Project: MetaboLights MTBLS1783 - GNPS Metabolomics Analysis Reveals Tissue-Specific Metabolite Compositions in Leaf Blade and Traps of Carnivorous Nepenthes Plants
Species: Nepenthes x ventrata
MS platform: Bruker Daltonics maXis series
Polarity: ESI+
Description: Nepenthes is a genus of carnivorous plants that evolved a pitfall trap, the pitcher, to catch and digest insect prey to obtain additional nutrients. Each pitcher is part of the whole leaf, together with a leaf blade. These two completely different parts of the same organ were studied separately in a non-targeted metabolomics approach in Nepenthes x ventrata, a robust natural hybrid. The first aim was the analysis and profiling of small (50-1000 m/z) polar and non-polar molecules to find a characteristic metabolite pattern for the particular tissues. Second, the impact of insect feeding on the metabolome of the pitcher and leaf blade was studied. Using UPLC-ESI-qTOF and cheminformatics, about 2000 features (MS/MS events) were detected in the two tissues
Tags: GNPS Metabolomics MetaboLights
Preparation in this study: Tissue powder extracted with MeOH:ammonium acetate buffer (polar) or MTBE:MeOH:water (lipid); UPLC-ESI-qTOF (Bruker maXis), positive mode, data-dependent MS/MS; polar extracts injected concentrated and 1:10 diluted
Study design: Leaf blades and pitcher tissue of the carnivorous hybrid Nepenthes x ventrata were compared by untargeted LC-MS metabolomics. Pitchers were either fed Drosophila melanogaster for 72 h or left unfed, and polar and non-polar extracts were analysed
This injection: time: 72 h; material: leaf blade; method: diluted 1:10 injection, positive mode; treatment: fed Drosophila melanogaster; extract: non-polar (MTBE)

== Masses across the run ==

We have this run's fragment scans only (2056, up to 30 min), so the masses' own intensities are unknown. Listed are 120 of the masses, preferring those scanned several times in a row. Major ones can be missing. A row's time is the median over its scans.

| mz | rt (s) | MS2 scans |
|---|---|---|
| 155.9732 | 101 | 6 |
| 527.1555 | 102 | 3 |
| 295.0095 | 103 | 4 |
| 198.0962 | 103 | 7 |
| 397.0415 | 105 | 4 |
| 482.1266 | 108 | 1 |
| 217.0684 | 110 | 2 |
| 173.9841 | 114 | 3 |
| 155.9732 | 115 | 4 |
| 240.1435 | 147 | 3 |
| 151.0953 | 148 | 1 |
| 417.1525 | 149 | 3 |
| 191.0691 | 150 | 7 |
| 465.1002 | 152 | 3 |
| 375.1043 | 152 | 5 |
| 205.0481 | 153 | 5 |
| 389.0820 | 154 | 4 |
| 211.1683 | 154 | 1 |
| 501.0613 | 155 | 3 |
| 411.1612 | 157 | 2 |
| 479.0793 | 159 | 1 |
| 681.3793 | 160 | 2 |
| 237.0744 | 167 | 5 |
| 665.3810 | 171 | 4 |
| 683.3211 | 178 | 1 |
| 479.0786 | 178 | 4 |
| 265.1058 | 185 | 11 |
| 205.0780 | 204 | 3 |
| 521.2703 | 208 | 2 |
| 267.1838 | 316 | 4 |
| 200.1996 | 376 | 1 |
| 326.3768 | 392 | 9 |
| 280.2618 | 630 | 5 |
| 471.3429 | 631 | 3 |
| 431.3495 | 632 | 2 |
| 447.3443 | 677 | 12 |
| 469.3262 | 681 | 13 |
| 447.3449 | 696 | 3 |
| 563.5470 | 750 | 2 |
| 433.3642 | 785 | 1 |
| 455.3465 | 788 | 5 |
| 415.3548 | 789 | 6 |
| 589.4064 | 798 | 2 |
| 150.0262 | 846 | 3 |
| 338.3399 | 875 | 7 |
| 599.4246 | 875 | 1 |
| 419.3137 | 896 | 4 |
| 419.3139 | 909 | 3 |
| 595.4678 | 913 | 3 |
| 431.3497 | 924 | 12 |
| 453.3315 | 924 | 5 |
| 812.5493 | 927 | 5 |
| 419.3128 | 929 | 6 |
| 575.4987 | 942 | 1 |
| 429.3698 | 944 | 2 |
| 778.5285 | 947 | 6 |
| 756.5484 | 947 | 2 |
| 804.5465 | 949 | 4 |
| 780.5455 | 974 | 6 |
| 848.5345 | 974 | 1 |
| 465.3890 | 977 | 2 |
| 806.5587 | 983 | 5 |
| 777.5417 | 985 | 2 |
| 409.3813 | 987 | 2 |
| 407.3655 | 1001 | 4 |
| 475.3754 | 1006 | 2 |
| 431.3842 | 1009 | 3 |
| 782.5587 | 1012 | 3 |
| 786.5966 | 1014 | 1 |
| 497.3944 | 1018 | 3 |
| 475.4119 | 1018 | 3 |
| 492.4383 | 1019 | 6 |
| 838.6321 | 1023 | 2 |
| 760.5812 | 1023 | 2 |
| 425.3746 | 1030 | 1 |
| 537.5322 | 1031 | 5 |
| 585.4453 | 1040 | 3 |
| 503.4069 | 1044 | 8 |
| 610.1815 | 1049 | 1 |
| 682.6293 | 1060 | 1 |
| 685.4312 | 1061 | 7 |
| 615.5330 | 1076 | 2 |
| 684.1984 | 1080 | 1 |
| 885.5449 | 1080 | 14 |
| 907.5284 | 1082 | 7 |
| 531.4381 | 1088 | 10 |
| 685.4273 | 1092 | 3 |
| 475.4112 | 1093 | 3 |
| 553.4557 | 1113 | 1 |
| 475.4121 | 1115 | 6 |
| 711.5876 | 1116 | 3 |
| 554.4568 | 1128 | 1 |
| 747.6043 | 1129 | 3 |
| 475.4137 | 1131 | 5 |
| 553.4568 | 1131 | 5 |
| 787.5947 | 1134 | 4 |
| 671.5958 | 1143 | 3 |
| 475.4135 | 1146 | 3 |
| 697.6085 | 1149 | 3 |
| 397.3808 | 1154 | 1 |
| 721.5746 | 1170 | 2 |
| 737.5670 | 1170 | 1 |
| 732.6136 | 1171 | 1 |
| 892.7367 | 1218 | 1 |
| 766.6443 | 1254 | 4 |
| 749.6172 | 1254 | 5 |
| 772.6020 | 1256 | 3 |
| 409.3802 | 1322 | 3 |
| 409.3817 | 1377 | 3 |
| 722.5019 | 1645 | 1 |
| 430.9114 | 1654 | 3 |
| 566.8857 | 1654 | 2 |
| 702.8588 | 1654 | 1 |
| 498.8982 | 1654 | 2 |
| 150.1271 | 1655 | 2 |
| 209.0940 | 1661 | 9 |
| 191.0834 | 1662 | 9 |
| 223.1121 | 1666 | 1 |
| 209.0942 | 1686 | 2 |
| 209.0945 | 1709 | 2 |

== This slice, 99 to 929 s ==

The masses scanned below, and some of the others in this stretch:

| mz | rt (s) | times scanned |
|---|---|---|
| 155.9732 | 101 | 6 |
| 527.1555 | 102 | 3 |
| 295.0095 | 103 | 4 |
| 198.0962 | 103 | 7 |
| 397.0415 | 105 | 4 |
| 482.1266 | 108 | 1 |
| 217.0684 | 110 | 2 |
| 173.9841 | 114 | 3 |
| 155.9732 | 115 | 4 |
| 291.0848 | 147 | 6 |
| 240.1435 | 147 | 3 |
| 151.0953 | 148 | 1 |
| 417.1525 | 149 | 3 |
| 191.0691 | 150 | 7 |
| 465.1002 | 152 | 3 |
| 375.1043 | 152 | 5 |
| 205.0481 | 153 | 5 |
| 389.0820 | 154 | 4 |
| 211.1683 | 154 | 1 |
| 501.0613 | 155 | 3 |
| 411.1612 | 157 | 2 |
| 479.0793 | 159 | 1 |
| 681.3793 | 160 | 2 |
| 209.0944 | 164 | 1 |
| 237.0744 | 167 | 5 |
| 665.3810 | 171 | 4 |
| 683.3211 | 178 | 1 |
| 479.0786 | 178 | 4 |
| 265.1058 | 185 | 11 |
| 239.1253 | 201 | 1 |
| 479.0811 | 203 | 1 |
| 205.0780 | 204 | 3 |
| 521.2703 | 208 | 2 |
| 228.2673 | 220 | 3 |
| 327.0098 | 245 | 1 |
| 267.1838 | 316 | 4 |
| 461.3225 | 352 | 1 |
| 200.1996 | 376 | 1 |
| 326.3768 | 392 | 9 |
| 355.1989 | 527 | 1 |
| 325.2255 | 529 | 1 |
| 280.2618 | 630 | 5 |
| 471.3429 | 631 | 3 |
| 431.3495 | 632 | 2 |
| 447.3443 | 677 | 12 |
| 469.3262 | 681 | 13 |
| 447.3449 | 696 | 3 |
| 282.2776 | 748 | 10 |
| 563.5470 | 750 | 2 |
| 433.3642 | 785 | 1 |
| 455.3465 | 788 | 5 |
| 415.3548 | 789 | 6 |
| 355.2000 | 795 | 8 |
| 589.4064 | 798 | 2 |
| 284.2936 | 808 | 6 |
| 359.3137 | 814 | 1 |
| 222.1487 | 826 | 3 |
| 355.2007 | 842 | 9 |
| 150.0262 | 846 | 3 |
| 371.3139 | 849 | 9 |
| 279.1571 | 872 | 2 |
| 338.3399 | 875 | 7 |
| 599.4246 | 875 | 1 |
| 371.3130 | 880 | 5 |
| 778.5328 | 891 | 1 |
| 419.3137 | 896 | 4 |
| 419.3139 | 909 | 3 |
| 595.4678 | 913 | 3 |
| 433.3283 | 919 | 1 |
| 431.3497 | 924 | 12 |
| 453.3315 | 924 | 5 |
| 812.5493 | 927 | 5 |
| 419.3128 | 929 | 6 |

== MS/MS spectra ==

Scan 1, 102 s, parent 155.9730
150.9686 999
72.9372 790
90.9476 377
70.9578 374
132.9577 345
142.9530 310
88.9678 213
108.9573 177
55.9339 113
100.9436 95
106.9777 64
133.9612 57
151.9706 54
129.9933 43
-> Likely inorganic or metal-containing ion. Estimated probability 0.80.

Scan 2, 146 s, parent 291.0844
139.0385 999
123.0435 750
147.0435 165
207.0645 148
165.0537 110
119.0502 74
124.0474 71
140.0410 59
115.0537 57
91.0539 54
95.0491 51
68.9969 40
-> Putatively epicatechin (C15H14O6, [M+H]+): Oc1cc(O)c2c(c1)OC(c1ccc(O)c(O)c1)C(O)C2 Alternative with the same formula: 3`,4,4`,5,7-Pentahydroxyflavan (Oc1cc(O)c2c(c1)OC(c1ccc(O)c(O)c1)CC2O). Compound class: Phenylpropanoids and polyketides / Flavonoids.
Fragment ions: m/z 207.0645 C11H11O4+ (loss of C4H4O2); m/z 165.0537 C9H9O3+ (loss of C6H6O3); m/z 147.0435 C9H7O2+ (loss of C6H8O4); m/z 139.0385 C7H7O3+ (loss of C8H8O3); m/z 123.0435 C7H7O2+ (loss of C8H8O4); m/z 115.0537 C9H7+ (loss of C6H8O6); m/z 95.0491 C6H7O+ (loss of C9H8O5); m/z 91.0539 C7H7+; m/z 68.9969 C3HO2+

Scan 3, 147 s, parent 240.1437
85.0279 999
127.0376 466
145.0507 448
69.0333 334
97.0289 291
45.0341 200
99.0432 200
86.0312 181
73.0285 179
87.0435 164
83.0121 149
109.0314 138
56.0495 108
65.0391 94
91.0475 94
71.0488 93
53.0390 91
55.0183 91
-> C9H22NO6+; most likely C9H18O6 as [M+NH4]+. No structure assigned. Estimated probability 0.94. Class: Organooxygen compounds.
Possible structures for C9H18O6 [M+NH4]+ (probability): 2-(hydroxymethyl)-6-propan-2-yloxyoxane-3,4,5-triol, CC(C)OC1OC(CO)C(O)C(O)C1O 0.33; 2-(hydroxymethyl)-6-propoxyoxane-3,4,5-triol, CCCOC1OC(CO)C(O)C(O)C1O 0.22; other 0.45
Fragment ions: m/z 127.0376 C6H7O3+; m/z 99.0432 C5H7O2+; m/z 97.0289 C5H5O2+; m/z 87.0435 C4H7O2+; m/z 85.0279 C4H5O2+; m/z 83.0121 C4H3O2+; m/z 73.0285 C3H5O2+; m/z 71.0488 C4H7O+; m/z 69.0333 C4H5O+; m/z 65.0391 C5H5+; m/z 55.0183 C3H3O+; m/z 53.0390 C4H5+; m/z 45.0341 C2H5O+ (loss of C7H17NO5)

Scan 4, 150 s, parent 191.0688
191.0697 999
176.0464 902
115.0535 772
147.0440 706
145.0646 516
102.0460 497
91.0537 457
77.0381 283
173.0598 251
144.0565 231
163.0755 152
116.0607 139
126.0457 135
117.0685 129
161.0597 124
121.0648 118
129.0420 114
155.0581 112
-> Composition C11H11O3+; not identified further. Estimated probability 1.00.
Fragment ions: m/z 191.0697 precursor; m/z 176.0464 C10H8O3+•; m/z 173.0598 C11H9O2+ (loss of H2O); m/z 163.0755 C10H11O2+ (loss of CO); m/z 161.0597 C10H9O2+ (loss of CH2O); m/z 147.0440 C9H7O2+ (loss of C2H4O); m/z 145.0646 C10H9O+ (loss of CH2O2); m/z 144.0565 C10H8O+•; m/z 126.0457 C10H6+•; m/z 121.0648 C8H9O+ (loss of C3H2O2); m/z 117.0685 C9H9+ (loss of C2H2O3); m/z 116.0607 C9H8+•; m/z 115.0535 C9H7+ (loss of C2H4O3); m/z 102.0460 C8H6+•; m/z 91.0537 C7H7+ (loss of C4H4O3); m/z 77.0381 C6H5+ (loss of C5H6O3)

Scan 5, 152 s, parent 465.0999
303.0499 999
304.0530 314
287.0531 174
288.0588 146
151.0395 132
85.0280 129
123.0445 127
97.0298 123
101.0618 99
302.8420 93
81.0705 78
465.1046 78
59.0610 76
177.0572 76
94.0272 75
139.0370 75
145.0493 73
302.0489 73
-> Composition C21H21O12+; not identified further. Estimated probability 1.00. Class: Flavonoids.
Fragment ions: m/z 465.1046 precursor; m/z 303.0499 C15H11O7+ (loss of C6H10O5); m/z 287.0531 C15H11O6+ (loss of C6H10O6); m/z 151.0395 C8H7O3+; m/z 145.0493 C6H9O4+; m/z 123.0445 C7H7O2+; m/z 85.0280 C4H5O2+; m/z 81.0705 C6H9+

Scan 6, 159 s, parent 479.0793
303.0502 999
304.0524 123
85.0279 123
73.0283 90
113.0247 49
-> C21H18O13, [M+H]+: Quercetin-3-O-glucuronide or an isomer (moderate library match). O=C(O)C1OC(Oc2c(-c3ccc(O)c(O)c3)oc3cc(O)cc(O)c3c2=O)C(O)C(O)C1O. Class: Phenylpropanoids and polyketides > Flavonoids.
Fragment ions: m/z 303.0502 C15H11O7+ (loss of C6H8O6); m/z 85.0279 C4H5O2+; m/z 73.0283 C3H5O2+

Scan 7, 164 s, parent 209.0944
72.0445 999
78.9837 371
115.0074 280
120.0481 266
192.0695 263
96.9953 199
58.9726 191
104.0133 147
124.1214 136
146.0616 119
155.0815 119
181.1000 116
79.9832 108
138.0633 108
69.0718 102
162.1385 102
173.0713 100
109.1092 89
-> C7H17N2O3S+; most likely C7H16N2O3S as [M+H]+. No structure assigned. Estimated probability 0.91.
Fragment ions: m/z 192.0695 C7H14NO3S+ (loss of NH3); m/z 181.1000 C6H17N2O2S+ (loss of CO); m/z 155.0815 C7H11N2O2+; m/z 120.0481 C4H10NOS+ (loss of C3H7NO2); m/z 96.9953 CH5O3S+ (loss of C6H12N2); m/z 78.9837 CH3O2S+ (loss of C6H14N2O); m/z 72.0445 C3H6NO+ (loss of C4H11NO2S)

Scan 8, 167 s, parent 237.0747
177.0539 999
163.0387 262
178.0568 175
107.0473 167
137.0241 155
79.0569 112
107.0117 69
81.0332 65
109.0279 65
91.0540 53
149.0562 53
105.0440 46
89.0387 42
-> C12H13O5+; most likely C12H12O5 as [M+H]+. No structure assigned. Estimated probability 0.95.
Fragment ions: m/z 177.0539 C10H9O3+ (loss of C2H4O2); m/z 163.0387 C9H7O3+ (loss of C3H6O2); m/z 137.0241 C7H5O3+ (loss of C5H8O2); m/z 109.0279 C6H5O2+ (loss of C6H8O3); m/z 91.0540 C7H7+ (loss of C5H6O5); m/z 89.0387 C7H5+ (loss of C5H8O5); m/z 81.0332 C5H5O+ (loss of C7H8O4)

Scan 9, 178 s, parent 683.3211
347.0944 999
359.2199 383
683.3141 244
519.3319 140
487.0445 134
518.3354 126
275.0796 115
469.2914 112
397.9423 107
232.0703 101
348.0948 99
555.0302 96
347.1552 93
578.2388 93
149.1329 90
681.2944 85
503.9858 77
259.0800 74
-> Tentative composition C32H52NaO14+. Estimated probability 0.64.
Fragment ions: m/z 519.3319 C30H47O7+ (loss of C2H5NaO7); m/z 347.1552 C12H27O11+; m/z 232.0703 C11H13NaO4+•; m/z 149.1329 C11H17+

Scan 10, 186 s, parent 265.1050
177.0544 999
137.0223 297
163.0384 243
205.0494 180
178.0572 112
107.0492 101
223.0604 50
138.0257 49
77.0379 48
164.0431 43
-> C14H17O5+; most likely C14H16O5 as [M+H]+. No structure assigned. Estimated probability 0.98.
Fragment ions: m/z 223.0604 C11H11O5+ (loss of C3H6); m/z 205.0494 C11H9O4+ (loss of C3H8O); m/z 177.0544 C10H9O3+ (loss of C4H8O2); m/z 163.0384 C9H7O3+ (loss of C5H10O2); m/z 137.0223 C7H5O3+ (loss of C7H12O2); m/z 107.0492 C7H7O+ (loss of C7H10O4); m/z 77.0379 C6H5+ (loss of C8H12O5)

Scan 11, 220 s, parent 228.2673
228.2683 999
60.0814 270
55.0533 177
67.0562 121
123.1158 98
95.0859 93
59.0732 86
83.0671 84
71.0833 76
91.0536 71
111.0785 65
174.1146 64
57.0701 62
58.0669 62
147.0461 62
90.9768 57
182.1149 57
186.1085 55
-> Composition C15H34N+; not identified further.

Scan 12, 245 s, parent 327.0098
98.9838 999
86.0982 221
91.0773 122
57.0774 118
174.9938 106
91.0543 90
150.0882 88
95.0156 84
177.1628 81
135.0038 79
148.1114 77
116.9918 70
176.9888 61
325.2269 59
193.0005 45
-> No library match. Formula: undetermined. Low-mass fragments fit 91.0543 C7H7+.

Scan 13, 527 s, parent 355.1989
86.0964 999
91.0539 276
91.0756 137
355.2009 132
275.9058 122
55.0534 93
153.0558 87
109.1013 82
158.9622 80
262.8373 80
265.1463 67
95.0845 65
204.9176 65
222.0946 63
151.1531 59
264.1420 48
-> Composition C21H27N2O3+; not identified further. Estimated probability 0.95.
Fragment ions: m/z 355.2009 precursor; m/z 109.1013 C8H13+; m/z 95.0845 C7H11+; m/z 91.0756 C4H11O2+; m/z 91.0539 C7H7+; m/z 86.0964 C5H12N+; m/z 55.0534 C4H7+

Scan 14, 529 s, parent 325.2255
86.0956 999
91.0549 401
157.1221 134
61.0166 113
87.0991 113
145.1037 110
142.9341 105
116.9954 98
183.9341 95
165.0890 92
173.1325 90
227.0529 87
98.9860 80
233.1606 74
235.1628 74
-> Composition C21H29N2O+; not identified further. Estimated probability 0.99. Class: Carboxylic acids and derivatives.
Fragment ions: m/z 173.1325 C13H17+ (loss of C8H12N2O); m/z 91.0549 C7H7+; m/z 86.0956 C5H12N+

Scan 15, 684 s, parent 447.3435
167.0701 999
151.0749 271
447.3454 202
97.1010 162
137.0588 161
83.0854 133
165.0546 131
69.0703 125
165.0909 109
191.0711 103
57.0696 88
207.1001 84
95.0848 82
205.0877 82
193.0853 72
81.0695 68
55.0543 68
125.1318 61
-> Composition C28H47O4+; not identified further. Estimated probability 0.91.
Fragment ions: m/z 447.3454 precursor; m/z 207.1001 C12H15O3+; m/z 193.0853 C11H13O3+; m/z 191.0711 C11H11O3+; m/z 167.0701 C9H11O3+; m/z 165.0909 C10H13O2+; m/z 165.0546 C9H9O3+; m/z 151.0749 C9H11O2+; m/z 137.0588 C8H9O2+; m/z 125.1318 C9H17+; m/z 97.1010 C7H13+; m/z 95.0848 C7H11+; m/z 83.0854 C6H11+; m/z 81.0695 C6H9+; m/z 69.0703 C5H9+; m/z 57.0696 C4H9+; m/z 55.0543 C4H7+

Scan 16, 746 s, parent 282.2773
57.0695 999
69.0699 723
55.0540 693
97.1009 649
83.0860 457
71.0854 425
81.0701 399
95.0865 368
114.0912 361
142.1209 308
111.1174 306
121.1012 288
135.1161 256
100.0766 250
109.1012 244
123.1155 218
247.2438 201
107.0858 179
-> C18H36NO+; most likely C18H35NO as [M+H]+. No structure assigned. Estimated probability 0.84. Class: Fatty Acyls.
Fragment ions: m/z 135.1161 C10H15+; m/z 123.1155 C9H15+ (loss of C9H21NO); m/z 121.1012 C9H13+; m/z 114.0912 C6H12NO+ (loss of C12H24); m/z 111.1174 C8H15+ (loss of C10H21NO); m/z 109.1012 C8H13+ (loss of C10H23NO); m/z 107.0858 C8H11+; m/z 100.0766 C5H10NO+ (loss of C13H26); m/z 97.1009 C7H13+ (loss of C11H23NO); m/z 83.0860 C6H11+ (loss of C12H25NO); m/z 81.0701 C6H9+; m/z 71.0854 C5H11+; m/z 69.0699 C5H9+; m/z 57.0695 C4H9+; m/z 55.0540 C4H7+

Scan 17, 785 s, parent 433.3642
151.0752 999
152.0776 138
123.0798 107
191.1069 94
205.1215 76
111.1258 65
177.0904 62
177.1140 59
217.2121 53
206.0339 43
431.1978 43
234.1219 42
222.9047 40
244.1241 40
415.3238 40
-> C28H49O3+; most likely C28H48O3 as [M+H]+. No structure assigned. Estimated probability 0.93. Class: Prenol lipids.
Fragment ions: m/z 205.1215 C13H17O2+; m/z 191.1069 C12H15O2+; m/z 177.0904 C11H13O2+; m/z 151.0752 C9H11O2+; m/z 123.0798 C8H11O+

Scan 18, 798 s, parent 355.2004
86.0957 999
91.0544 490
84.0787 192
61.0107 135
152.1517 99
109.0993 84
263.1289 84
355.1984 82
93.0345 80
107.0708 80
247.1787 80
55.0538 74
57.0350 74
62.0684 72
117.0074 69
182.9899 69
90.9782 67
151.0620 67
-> Composition C21H27N2O3+; not identified further. Estimated probability 0.92.
Fragment ions: m/z 355.1984 precursor; m/z 247.1787 C15H23N2O+ (loss of C6H4O2); m/z 107.0708 C4H11O3+; m/z 91.0544 C7H7+; m/z 86.0957 C5H12N+; m/z 55.0538 C4H7+

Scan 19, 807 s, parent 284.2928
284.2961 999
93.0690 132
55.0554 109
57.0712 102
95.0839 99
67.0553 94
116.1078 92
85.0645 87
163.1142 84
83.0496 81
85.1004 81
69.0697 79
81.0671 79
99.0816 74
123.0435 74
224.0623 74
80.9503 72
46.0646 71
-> Tentative composition C18H38NO+. A better scan would help confirm this.

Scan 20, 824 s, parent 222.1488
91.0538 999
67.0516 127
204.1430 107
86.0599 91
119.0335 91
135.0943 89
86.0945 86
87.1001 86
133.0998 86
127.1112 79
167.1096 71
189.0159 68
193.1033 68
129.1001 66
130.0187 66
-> Composition C13H20NO2+; not identified further. Estimated probability 0.93.
Fragment ions: m/z 133.0998 C10H13+ (loss of C3H7NO2); m/z 127.1112 C8H15O+ (loss of C5H5NO); m/z 91.0538 C7H7+ (loss of C6H13NO2); m/z 86.0599 C4H8NO+ (loss of C9H12O)

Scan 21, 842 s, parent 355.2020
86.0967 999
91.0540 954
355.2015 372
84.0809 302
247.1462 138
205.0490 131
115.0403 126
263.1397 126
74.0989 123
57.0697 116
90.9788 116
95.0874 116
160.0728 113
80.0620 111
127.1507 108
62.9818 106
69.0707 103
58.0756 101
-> Composition C21H27N2O3+; not identified further. A better scan would help confirm this. Estimated probability 0.92.
Fragment ions: m/z 355.2015 precursor; m/z 263.1397 C14H19N2O3+ (loss of C7H8); m/z 247.1462 C19H19+ (loss of C2H8N2O3); m/z 115.0403 C8H5N+•; m/z 91.0540 C7H7+; m/z 86.0967 C5H12N+; m/z 84.0809 C5H10N+; m/z 69.0707 C5H9+; m/z 57.0697 C4H9+

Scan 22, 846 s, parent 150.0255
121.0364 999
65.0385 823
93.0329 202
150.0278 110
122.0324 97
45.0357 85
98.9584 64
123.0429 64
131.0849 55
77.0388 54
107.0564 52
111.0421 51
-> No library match. Formula: undetermined. Low-mass fragments fit 77.0388 C6H5+.

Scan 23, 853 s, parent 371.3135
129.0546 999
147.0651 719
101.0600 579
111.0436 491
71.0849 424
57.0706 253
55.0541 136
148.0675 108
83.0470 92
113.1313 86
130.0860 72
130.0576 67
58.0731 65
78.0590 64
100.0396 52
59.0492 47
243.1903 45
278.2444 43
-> Tentative: Di(2-ethylhexyl) adipate (C22H42O4, [M+H]+), CCCCC(CC)COC(=O)CCCCC(=O)OCC(CC)CCCC, or a close isomer. Compound class: Fatty Acyls.
Fragment ions: m/z 147.0651 C6H11O4+; m/z 129.0546 C6H9O3+; m/z 111.0436 C6H7O2+; m/z 101.0600 C5H9O2+; m/z 71.0849 C5H11+; m/z 57.0706 C4H9+; m/z 55.0541 C4H7+

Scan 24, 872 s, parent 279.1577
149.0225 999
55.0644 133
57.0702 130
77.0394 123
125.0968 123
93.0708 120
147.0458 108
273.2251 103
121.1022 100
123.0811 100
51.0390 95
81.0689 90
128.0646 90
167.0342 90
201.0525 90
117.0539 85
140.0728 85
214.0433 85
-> C16H23O4+; most likely C16H22O4 as [M+H]+. No structure assigned. Estimated probability 0.93. Class: Benzene and substituted derivatives.
Possible structures for C16H22O4 [M+H]+ (probability): Octyl hydrogen phthalate, CCCCCCCCOC(=O)c1ccccc1C(=O)O 0.10; Dibutyl phthalate, CCCCOC(=O)c1ccccc1C(=O)OCCCC 0.05; Diisobutyl phthalate, CC(C)COC(=O)c1ccccc1C(=O)OCC(C)C 0.04; 1-O-butyl 2-O-tert-butyl benzene-1,2-dicarboxylate, CCCCOC(=O)c1ccccc1C(=O)OC(C)(C)C 0.03; other 0.78
Fragment ions: m/z 167.0342 C8H7O4+ (loss of C8H16); m/z 149.0225 C8H5O3+ (loss of C8H18O); m/z 125.0968 C8H13O+ (loss of C8H10O3); m/z 123.0811 C8H11O+ (loss of C8H12O3); m/z 117.0539 C5H9O3+ (loss of C11H14O); m/z 93.0708 C7H9+ (loss of C9H14O4); m/z 81.0689 C6H9+ (loss of C10H14O4); m/z 77.0394 C6H5+; m/z 57.0702 C4H9+

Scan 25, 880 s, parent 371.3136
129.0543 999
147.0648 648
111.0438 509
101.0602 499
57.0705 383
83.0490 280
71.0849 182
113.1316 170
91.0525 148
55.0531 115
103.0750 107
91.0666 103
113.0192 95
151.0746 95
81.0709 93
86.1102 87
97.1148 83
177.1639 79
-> C22H42O4, [M+H]+: Di(2-ethylhexyl) adipate or an isomer (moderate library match). CCCCC(CC)COC(=O)CCCCC(=O)OCC(CC)CCCC. (Fatty Acyls).
Fragment ions: m/z 147.0648 C6H11O4+; m/z 129.0543 C6H9O3+; m/z 111.0438 C6H7O2+; m/z 101.0602 C5H9O2+; m/z 83.0490 C5H7O+; m/z 71.0849 C5H11+; m/z 57.0705 C4H9+; m/z 55.0531 C4H7+

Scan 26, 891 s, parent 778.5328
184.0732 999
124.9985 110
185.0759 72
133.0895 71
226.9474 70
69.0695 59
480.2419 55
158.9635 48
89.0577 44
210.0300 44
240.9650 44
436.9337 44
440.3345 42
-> Lipid: PC 36:6 (C44H76NO8P, [M+H]+).
Fragment ions: m/z 440.3345 C25H46NO5+; m/z 210.0300 C9H9NO3P+; m/z 184.0732 C5H15NO4P+; m/z 124.9985 C2H6O4P+; m/z 69.0695 C5H9+

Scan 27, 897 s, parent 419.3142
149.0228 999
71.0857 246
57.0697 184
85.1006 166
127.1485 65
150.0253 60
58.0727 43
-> Level 4: C26H42O4 | [M+H]+.
Fragment ions: m/z 149.0228 C8H5O3+; m/z 127.1485 C9H19+; m/z 85.1006 C6H13+; m/z 71.0857 C5H11+; m/z 57.0697 C4H9+

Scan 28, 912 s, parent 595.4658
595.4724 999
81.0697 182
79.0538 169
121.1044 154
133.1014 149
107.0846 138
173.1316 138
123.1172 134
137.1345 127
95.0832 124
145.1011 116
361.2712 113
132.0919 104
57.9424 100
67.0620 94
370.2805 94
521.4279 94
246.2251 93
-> Tentative composition C39H63O4+. A better scan would help confirm this. Estimated probability 0.81.
Fragment ions: m/z 595.4724 precursor; m/z 361.2712 C23H37O3+; m/z 173.1316 C13H17+; m/z 145.1011 C11H13+; m/z 133.1014 C10H13+; m/z 132.0919 C10H12+•; m/z 123.1172 C9H15+; m/z 107.0846 C8H11+; m/z 81.0697 C6H9+; m/z 79.0538 C6H7+

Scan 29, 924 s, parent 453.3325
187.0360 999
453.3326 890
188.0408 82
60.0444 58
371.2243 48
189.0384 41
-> Composition C28H46NaO3+; not identified further. Another ion of the same compound would help confirm this. Estimated probability 0.94.
Fragment ions: m/z 453.3326 precursor; m/z 187.0360 C9H8NaO3+

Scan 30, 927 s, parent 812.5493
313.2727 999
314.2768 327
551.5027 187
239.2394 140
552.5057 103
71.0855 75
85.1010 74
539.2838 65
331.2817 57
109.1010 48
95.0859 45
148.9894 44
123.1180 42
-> Level 3: SQDG 16:0_16:0 | C41H78O12S | [M+NH4]+.
Fragment ions: m/z 551.5027 C35H67O4+; m/z 539.2838 C25H47O10S+; m/z 331.2817 C19H39O4+; m/z 313.2727 C19H37O3+; m/z 148.9894 C4H5O4S+; m/z 109.1010 C8H13+; m/z 95.0859 C7H11+; m/z 85.1010 C6H13+; m/z 71.0855 C5H11+

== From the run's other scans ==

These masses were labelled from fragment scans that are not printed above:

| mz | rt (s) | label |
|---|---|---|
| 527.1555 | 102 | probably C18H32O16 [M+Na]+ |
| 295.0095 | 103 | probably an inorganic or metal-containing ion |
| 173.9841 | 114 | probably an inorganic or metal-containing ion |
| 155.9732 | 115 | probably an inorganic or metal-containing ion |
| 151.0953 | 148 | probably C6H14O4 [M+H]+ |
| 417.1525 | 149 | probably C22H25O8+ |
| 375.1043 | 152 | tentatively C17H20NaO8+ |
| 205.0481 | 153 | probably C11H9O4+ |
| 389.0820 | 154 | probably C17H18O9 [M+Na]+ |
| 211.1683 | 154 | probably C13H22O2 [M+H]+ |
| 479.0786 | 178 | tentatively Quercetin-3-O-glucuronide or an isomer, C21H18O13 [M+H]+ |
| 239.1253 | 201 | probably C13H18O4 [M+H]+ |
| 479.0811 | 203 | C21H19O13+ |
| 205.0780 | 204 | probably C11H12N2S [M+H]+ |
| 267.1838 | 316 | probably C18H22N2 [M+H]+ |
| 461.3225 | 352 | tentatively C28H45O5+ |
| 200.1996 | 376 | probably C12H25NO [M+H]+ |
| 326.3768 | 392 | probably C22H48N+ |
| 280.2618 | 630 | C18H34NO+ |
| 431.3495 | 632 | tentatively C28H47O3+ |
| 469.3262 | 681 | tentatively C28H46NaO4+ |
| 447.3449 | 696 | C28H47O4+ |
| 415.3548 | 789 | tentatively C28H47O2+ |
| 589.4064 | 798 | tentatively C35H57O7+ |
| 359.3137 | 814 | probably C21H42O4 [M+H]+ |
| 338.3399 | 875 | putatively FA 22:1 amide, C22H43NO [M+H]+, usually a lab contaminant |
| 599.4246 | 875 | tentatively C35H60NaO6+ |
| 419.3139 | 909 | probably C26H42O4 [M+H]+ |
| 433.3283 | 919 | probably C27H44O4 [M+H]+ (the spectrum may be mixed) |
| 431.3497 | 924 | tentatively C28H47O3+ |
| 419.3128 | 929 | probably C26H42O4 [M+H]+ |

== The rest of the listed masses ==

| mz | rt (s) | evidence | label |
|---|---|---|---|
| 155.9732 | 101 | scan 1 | probably an inorganic or metal-containing ion |
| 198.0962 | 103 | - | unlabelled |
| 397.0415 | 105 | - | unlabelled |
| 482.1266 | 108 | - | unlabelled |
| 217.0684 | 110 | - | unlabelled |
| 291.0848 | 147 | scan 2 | putatively epicatechin or an isomer, C15H14O6 [M+H]+ |
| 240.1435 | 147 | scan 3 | probably C9H18O6 [M+NH4]+ |
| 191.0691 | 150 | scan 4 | C11H11O3+ |
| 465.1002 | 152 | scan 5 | C21H21O12+ |
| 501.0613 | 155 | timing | probably [M+Na]+ of the molecule that gives 479.0793 (tentatively Quercetin-3-O-glucuronide or an isomer) |
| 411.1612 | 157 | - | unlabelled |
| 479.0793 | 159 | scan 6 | tentatively Quercetin-3-O-glucuronide or an isomer, C21H18O13 [M+H]+ |
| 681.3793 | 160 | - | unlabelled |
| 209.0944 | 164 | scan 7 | probably C7H16N2O3S [M+H]+ |
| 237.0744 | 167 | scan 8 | probably C12H12O5 [M+H]+ |
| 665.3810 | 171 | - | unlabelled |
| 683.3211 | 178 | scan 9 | tentatively C32H52NaO14+ |
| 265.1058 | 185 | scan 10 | probably C14H16O5 [M+H]+ |
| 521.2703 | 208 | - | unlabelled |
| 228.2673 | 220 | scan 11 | probably C15H34N+ |
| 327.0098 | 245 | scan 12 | unlabelled |
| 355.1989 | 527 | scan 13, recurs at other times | C21H27N2O3+ (perhaps background, or a peak's tail) |
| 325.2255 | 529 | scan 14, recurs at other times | C21H29N2O+ (perhaps background, or a peak's tail) |
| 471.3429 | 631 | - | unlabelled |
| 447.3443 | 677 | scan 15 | C28H47O4+ |
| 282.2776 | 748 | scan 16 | probably C18H35NO [M+H]+ |
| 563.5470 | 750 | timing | probably [2M+H]+ of the molecule that gives 282.2776 (C18H35NO) |
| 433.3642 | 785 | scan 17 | probably C28H48O3 [M+H]+ |
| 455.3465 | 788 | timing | probably [M+Na]+ of the molecule that gives 433.3642 (C28H48O3) |
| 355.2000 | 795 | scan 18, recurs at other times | C21H27N2O3+ (perhaps background, or a peak's tail) |
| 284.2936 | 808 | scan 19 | tentatively C18H38NO+ |
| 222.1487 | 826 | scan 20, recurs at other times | C13H20NO2+ (perhaps background, or a peak's tail) |
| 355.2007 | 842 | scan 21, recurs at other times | probably C21H27N2O3+ (perhaps background, or a peak's tail) |
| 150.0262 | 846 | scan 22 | unlabelled |
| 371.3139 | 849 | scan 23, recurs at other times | tentatively Di(2-ethylhexyl) adipate or an isomer, C22H42O4 [M+H]+, usually a lab contaminant (perhaps background, or a peak's tail) |
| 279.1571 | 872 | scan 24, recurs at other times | probably C16H22O4 [M+H]+ (perhaps background, or a peak's tail) |
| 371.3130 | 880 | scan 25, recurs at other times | tentatively Di(2-ethylhexyl) adipate or an isomer, C22H42O4 [M+H]+, usually a lab contaminant (perhaps background, or a peak's tail) |
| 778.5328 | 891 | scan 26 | PC 36:6, C44H76NO8P [M+H]+ |
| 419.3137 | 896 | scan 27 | probably C26H42O4 [M+H]+ |
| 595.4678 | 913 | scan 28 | tentatively C39H63O4+ |
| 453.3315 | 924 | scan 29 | probably C28H46NaO3+ |
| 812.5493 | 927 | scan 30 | SQDG 16:0_16:0, C41H78O12S [M+NH4]+ |

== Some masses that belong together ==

- At 159 s, 2 masses probably come from one molecule, tentatively Quercetin-3-O-glucuronide or an isomer (C21H18O13): 479.0793 [M+H]+ and 501.0613 [M+Na]+.
- At 748 s, 2 masses probably come from one molecule, C18H35NO: 282.2776 [M+H]+ and 563.5470 [2M+H]+.
- At 785 s, 2 masses probably come from one molecule, C28H48O3: 433.3642 [M+H]+ and 455.3465 [M+Na]+.